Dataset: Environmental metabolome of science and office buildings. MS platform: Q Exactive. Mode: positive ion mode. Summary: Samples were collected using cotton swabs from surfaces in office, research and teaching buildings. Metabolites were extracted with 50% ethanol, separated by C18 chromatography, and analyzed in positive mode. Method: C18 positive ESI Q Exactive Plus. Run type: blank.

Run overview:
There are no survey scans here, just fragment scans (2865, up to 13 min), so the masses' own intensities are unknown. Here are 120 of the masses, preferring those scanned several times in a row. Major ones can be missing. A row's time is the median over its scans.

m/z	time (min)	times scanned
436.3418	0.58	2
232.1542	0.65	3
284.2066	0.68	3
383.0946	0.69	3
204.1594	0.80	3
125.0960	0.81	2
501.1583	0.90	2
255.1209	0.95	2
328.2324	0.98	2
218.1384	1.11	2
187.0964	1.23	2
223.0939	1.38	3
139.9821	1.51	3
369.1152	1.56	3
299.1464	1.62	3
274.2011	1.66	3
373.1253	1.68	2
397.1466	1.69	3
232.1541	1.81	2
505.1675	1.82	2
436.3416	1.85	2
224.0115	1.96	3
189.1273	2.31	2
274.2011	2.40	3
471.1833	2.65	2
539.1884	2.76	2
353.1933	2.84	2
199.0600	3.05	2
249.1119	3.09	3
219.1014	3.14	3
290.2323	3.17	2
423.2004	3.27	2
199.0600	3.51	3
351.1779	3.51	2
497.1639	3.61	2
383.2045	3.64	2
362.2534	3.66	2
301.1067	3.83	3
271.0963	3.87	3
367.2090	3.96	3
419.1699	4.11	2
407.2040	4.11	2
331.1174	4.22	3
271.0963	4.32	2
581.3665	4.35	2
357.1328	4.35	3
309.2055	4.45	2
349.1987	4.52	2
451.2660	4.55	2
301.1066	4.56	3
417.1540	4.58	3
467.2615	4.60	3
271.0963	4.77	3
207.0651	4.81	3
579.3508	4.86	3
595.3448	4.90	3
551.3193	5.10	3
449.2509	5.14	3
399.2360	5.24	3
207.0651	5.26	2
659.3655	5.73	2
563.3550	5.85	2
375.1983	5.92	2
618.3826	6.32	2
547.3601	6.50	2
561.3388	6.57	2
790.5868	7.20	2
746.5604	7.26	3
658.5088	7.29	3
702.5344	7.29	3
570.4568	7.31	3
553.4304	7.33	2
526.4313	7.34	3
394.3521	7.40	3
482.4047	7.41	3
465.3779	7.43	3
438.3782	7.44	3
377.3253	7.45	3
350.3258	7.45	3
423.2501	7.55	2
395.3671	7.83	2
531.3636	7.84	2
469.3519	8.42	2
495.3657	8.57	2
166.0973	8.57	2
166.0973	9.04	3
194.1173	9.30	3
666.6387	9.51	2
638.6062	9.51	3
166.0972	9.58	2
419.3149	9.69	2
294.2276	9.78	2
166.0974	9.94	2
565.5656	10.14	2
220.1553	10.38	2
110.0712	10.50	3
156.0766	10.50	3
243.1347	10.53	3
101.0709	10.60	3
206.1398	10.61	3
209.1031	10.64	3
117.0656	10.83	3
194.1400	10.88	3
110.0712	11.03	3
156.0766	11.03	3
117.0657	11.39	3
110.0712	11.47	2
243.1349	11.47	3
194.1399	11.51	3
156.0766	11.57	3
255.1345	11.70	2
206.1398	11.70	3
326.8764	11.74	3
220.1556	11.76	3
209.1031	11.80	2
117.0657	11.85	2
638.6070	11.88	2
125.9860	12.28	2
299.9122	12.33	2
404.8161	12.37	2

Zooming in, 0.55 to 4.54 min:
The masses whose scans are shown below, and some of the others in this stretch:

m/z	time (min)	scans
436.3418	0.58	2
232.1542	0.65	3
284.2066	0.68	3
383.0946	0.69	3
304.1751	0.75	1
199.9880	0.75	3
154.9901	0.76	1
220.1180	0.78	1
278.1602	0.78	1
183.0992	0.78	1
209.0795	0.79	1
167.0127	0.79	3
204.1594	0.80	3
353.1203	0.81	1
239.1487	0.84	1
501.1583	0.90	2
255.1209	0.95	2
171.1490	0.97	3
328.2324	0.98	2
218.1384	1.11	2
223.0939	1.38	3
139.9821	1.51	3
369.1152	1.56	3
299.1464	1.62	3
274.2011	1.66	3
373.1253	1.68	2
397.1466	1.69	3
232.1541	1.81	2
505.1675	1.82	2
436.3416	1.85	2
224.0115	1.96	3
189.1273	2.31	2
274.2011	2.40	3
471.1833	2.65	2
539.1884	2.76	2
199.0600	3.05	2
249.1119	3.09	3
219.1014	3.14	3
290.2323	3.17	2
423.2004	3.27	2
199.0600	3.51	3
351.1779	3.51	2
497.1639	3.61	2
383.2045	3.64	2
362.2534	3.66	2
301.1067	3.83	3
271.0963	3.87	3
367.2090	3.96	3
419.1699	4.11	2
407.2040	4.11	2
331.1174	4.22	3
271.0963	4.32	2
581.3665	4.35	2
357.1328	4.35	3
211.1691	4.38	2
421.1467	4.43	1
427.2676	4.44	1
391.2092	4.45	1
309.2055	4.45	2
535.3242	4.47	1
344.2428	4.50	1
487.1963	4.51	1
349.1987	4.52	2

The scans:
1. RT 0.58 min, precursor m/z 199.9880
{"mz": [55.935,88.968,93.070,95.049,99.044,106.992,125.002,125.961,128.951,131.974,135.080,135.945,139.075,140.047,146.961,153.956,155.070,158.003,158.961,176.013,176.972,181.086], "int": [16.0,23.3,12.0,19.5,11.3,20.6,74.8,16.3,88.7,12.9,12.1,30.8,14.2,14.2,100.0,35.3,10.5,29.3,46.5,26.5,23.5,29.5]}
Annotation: Probably not a sample metabolite as such: iron adduct ion, FeC5H8N2O3+. Confidence 0.95.

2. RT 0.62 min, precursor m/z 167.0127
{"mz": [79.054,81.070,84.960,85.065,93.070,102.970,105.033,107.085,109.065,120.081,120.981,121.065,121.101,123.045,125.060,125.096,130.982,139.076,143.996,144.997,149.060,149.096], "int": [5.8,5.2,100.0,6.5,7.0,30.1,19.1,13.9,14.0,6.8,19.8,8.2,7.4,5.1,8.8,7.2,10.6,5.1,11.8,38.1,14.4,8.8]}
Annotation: Likely inorganic or metal-containing ion. This scan alone may not settle the call. Confidence 0.78.

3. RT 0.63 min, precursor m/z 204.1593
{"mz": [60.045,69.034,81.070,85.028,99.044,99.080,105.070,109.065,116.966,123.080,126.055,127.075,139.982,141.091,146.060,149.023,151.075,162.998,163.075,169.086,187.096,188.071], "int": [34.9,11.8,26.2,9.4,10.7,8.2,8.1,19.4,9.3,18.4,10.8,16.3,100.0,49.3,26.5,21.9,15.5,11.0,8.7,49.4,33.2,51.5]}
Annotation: Ion formula probably C10H22NO3+. Another ion of the same compound would help confirm this. Much of the strong signal is not assigned to this ion.

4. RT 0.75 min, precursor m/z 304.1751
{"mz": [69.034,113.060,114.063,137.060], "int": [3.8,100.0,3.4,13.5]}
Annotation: Assigned product ions: 137.060 C8H9O2+, 113.060 C6H9O2+. Likely C=C(C)C(=O)OCCOCCOCCOC(=O)C(=C)C (C14H22O6, [M+NH4]+). Confidence 0.76. Likely class: Carboxylic acids and derivatives.
Ranked candidates for C14H22O6 [M+NH4]+:
  C=C(C)C(=O)OCCOCCOCCOC(=O)C(=C)C (0.76)
  not listed (0.24)

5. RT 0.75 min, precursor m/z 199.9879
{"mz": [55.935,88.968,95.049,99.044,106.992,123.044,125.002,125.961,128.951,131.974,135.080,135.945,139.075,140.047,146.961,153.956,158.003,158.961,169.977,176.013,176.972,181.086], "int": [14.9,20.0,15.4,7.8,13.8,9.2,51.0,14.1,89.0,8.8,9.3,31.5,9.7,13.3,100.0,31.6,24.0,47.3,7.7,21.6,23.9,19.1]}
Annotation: Probably not a sample metabolite as such: iron adduct ion, FeC5H8N2O3+. Confidence 0.95.

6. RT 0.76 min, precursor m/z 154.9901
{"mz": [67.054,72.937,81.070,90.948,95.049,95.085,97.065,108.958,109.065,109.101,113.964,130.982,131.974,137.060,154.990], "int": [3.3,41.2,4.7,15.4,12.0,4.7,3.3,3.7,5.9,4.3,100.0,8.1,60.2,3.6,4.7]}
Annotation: Likely inorganic or metal-containing ion. Confidence 0.80.

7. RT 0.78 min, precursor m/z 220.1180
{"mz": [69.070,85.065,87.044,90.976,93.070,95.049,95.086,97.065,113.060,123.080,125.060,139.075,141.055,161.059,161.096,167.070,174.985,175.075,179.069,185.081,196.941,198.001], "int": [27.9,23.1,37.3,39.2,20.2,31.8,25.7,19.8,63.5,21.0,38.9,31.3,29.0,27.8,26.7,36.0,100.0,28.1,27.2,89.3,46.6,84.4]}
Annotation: Losses from the precursor: H2O + NH3 to 185.081. Fragments: 185.081 C9H13O4+, 167.070 C9H11O3+, 125.060 C7H9O2+, 113.060 C6H9O2+, 95.049 C6H7O+, 87.044 C4H7O2+. Likely formula C9H14O5 ([M+NH4]+, ion C9H18NO5+). Confidence 0.97.

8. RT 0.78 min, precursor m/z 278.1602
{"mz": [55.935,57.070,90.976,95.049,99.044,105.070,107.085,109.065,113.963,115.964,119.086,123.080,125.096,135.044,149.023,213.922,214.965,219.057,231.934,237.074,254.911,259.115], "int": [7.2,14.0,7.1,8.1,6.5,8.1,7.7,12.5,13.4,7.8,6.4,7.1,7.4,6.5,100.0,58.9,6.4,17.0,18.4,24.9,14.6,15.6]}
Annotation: Fragments: 149.023 C8H5O3+, 109.065 C7H9O+, 107.085 C8H11+, 105.070 C8H9+, 95.049 C6H7O+, 57.070 C4H9+. Ion formula probably C12H24NO6+.

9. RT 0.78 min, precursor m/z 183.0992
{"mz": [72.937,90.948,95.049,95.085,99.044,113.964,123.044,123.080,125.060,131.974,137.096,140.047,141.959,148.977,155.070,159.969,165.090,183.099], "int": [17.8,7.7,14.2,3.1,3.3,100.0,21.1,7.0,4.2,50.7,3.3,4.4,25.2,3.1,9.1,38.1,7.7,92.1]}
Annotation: Ion formula probably C6H11N6O+. This scan alone may not settle the call. Much of the strong signal is not assigned to this ion.

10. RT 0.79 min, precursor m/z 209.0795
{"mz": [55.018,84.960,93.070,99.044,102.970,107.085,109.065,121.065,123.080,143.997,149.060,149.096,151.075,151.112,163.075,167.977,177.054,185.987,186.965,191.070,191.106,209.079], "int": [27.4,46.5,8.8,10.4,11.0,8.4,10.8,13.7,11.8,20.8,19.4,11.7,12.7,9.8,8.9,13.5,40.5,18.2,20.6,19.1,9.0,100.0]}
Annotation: Losses from the precursor: H2O to 191.070, CH4O to 177.054, C2H4O2 to 149.060, C3H2O3 to 123.080. Fragments with one fitting formula: 151.075 C9H11O2+, 149.096 C10H13O+, 123.080 C8H11O+, 121.065 C8H9O+, 55.018 C3H3O+. No formula scored well. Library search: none.

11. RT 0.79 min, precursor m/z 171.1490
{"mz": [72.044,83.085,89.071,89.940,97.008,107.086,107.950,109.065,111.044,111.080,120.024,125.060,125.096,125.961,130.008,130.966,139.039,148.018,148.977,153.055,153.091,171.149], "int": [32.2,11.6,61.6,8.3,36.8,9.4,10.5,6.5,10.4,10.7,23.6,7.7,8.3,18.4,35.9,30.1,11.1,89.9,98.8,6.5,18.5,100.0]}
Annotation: The ion is C9H19N2O+. This scan alone may not settle the call. Much of the strong signal is not assigned to this ion.

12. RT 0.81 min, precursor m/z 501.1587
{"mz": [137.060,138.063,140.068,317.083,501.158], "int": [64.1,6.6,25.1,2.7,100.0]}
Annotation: Likely formula C20H30O13 ([M+Na]+, ion C20H30NaO13+). This scan alone may not settle the call. Confidence 0.87.

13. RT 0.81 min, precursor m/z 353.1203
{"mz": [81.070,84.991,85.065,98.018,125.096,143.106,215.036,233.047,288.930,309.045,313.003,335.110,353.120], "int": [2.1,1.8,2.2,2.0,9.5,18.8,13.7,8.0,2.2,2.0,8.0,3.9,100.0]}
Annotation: Losses from the precursor: H2O to 335.110. Peaks explained: 335.110 C15H20NaO7+, 143.106 C8H15O2+, 125.096 C8H13O+, 85.065 C5H9O+, 81.070 C6H9+. Likely formula C15H22O8 ([M+Na]+, ion C15H22NaO8+). Confidence 0.71.

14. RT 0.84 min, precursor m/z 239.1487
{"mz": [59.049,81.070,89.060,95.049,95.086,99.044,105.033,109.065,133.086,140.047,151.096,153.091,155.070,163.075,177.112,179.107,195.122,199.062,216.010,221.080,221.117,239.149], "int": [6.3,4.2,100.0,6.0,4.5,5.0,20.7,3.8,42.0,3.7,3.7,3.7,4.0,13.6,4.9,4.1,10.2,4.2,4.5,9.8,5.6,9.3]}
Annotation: Fragment formulas: 133.086 C6H13O3+, 89.060 C4H9O2+. Tentatively pentaethylene glycol, OCCOCCOCCOCCOCCO or a related isomer (C10H22O6, [M+H]+). Confidence 0.69. Likely class: Organooxygen compounds.
Ranked candidates for C10H22O6 [M+H]+:
  pentaethylene glycol, OCCOCCOCCOCCOCCO (0.38)
  not listed (0.62)

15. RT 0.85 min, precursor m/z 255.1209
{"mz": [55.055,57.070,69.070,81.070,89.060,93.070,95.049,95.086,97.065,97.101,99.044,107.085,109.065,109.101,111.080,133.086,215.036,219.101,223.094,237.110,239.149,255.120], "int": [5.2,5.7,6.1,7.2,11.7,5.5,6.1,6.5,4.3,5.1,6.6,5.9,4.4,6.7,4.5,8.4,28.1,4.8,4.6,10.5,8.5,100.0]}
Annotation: Losses from the precursor: H2O to 237.110, CH4O to 223.094. Fragments: 237.110 C11H18NaO4+, 133.086 C6H13O3+, 109.101 C8H13+, 99.044 C5H7O2+, 89.060 C4H9O2+, 81.070 C6H9+. Likely formula C11H20O5 ([M+Na]+, ion C11H20NaO5+). Confidence 0.77.

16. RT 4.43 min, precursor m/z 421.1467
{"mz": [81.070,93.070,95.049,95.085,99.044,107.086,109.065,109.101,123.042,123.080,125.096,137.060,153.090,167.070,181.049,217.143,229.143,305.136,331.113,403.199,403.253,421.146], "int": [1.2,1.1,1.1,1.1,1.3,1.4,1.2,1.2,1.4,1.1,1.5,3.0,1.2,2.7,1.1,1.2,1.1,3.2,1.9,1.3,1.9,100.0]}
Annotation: Fragment formulas: 305.136 C15H22NaO5+, 137.060 C8H9O2+. Likely formula C19H26O9 ([M+Na]+, ion C19H26NaO9+). Confidence 0.80.

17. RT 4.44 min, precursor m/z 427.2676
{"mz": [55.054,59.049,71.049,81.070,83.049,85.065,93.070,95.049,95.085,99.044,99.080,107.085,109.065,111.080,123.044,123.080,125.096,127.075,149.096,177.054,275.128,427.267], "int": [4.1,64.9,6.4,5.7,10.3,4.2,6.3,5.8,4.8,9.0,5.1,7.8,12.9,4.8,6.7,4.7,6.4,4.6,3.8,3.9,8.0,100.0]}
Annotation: Fragments with one fitting formula: 109.065 C7H9O+, 107.085 C8H11+, 99.044 C5H7O2+, 83.049 C5H7O+, 59.049 C3H7O+. Formula candidates: C23H39O7+ 0.34. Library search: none. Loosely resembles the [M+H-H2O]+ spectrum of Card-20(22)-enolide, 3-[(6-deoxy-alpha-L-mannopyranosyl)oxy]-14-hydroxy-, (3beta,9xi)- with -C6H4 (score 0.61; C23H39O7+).

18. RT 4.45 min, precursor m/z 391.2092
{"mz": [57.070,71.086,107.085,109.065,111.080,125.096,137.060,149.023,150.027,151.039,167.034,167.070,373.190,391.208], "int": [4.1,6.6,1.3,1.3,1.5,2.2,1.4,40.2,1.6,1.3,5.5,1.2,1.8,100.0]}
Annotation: Assigned product ions: 149.023 C8H5O3+, 71.086 C5H11+. Ion formula probably C20H32NaO6+. Confidence 0.67.

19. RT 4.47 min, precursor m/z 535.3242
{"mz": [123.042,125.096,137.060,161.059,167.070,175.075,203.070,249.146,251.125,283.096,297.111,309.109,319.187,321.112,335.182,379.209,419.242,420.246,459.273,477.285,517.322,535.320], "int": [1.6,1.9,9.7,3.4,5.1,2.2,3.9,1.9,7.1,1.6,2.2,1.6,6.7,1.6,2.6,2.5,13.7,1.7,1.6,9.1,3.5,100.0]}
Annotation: Fragments with one fitting formula: 137.060 C8H9O2+, 125.096 C8H13O+. No formula scored well. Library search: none.

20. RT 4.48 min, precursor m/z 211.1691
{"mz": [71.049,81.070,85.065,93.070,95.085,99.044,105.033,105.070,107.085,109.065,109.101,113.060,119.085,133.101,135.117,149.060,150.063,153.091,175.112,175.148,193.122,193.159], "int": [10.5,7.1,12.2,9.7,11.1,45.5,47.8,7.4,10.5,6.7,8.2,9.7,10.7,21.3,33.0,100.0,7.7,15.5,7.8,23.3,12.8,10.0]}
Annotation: Losses from the precursor: 2 H2O to 175.148. Fragment formulas: 175.148 C13H19+, 135.117 C10H15+, 133.101 C10H13+, 99.044 C5H7O2+. Likely formula C13H22O2 ([M+H]+, ion C13H23O2+). Confidence 0.98.

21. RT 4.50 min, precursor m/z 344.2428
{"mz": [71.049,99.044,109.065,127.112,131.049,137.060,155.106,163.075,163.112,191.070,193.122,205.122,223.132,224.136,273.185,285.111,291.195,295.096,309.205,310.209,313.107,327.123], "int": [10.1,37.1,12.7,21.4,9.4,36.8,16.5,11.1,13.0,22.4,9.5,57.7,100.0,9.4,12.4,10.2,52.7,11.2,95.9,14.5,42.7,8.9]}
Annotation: Losses from the precursor: H2O + NH3 to 309.205. Fragment formulas: 309.205 C18H29O4+, 291.195 C18H27O3+. Likely formula C18H30O5 ([M+NH4]+, ion C18H34NO5+). Confidence 0.91.

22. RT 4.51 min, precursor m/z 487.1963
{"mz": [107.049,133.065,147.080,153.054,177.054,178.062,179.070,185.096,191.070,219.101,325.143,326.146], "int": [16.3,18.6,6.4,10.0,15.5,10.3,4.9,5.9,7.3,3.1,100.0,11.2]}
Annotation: Losses from the precursor: C6H10O5 to 325.143. Formula candidates: C26H31O9+ 0.88. Assuming C26H31O9+: fragments: 325.143 C20H21O4+, 133.065 C9H9O+, 107.049 C7H7O+. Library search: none.

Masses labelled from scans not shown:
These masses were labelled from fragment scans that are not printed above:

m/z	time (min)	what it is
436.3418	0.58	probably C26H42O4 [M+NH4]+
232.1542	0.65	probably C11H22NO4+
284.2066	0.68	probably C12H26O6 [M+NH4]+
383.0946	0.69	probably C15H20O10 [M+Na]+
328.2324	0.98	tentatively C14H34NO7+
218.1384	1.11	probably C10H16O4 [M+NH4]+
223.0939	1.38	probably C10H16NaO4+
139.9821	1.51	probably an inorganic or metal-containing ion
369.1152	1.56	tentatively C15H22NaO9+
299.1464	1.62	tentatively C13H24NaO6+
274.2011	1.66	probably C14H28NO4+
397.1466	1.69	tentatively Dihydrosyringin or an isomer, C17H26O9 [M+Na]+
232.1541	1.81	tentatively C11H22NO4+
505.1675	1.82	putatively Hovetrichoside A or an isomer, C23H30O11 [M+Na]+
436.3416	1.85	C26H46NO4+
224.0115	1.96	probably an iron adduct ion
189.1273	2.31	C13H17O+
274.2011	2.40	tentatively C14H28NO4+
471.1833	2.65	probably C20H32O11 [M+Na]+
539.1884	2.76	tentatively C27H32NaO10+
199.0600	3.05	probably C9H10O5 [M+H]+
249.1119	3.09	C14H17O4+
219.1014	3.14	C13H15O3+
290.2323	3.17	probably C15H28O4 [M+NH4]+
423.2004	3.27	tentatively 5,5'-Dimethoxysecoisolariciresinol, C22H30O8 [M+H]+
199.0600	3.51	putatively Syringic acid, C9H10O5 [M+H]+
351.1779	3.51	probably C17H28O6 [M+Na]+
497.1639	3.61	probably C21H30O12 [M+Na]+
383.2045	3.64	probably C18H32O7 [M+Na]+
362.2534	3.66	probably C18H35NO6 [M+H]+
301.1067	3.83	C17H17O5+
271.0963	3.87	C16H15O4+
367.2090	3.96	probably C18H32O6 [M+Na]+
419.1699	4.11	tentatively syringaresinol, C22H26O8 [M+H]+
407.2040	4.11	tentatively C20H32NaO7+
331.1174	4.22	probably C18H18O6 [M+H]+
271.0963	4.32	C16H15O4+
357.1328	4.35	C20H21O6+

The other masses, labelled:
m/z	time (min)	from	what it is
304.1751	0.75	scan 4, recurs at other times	likely C=C(C)C(=O)OCCOCCOCCOC(=O)C(=C)C, C14H22O6 [M+NH4]+, usually a lab contaminant (perhaps background, or a peak's tail)
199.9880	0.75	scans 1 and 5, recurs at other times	probably an iron adduct ion (perhaps background, or a peak's tail)
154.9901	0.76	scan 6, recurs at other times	probably an inorganic or metal-containing ion (perhaps background, or a peak's tail)
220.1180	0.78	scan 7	probably C9H14O5 [M+NH4]+
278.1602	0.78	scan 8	tentatively C12H24NO6+
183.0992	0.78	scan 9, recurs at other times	tentatively C6H11N6O+ (the spectrum may be mixed) (perhaps background, or a peak's tail)
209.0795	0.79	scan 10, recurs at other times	unlabelled (perhaps background, or a peak's tail)
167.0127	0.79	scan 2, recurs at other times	probably an inorganic or metal-containing ion (perhaps background, or a peak's tail)
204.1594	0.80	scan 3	tentatively C10H22NO3+ (the spectrum may be mixed)
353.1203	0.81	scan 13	probably C15H22O8 [M+Na]+
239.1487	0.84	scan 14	tentatively pentaethylene glycol or an isomer, C10H22O6 [M+H]+, usually a lab contaminant
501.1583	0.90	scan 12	probably C20H30O13 [M+Na]+
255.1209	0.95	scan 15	probably C11H20O5 [M+Na]+
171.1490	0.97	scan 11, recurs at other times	probably C9H19N2O+ (the spectrum may be mixed) (perhaps background, or a peak's tail)
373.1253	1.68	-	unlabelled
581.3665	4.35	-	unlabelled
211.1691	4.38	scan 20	probably C13H22O2 [M+H]+
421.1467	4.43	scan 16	probably C19H26O9 [M+Na]+
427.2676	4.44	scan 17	unlabelled
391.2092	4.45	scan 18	tentatively C20H32NaO6+
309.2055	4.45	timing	probably [M+H-H2O]+ of the molecule that gives 344.2428 (C18H30O5)
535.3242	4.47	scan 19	unlabelled
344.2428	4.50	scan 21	probably C18H30O5 [M+NH4]+
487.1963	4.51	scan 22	unlabelled
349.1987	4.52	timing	probably [M+Na]+ of the molecule that gives 344.2428 (C18H30O5)

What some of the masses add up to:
- At 4.50 min, 3 masses probably come from one molecule, C18H30O5: 344.2428 [M+NH4]+, 349.1987 [M+Na]+ and 309.2055 [M+H-H2O]+.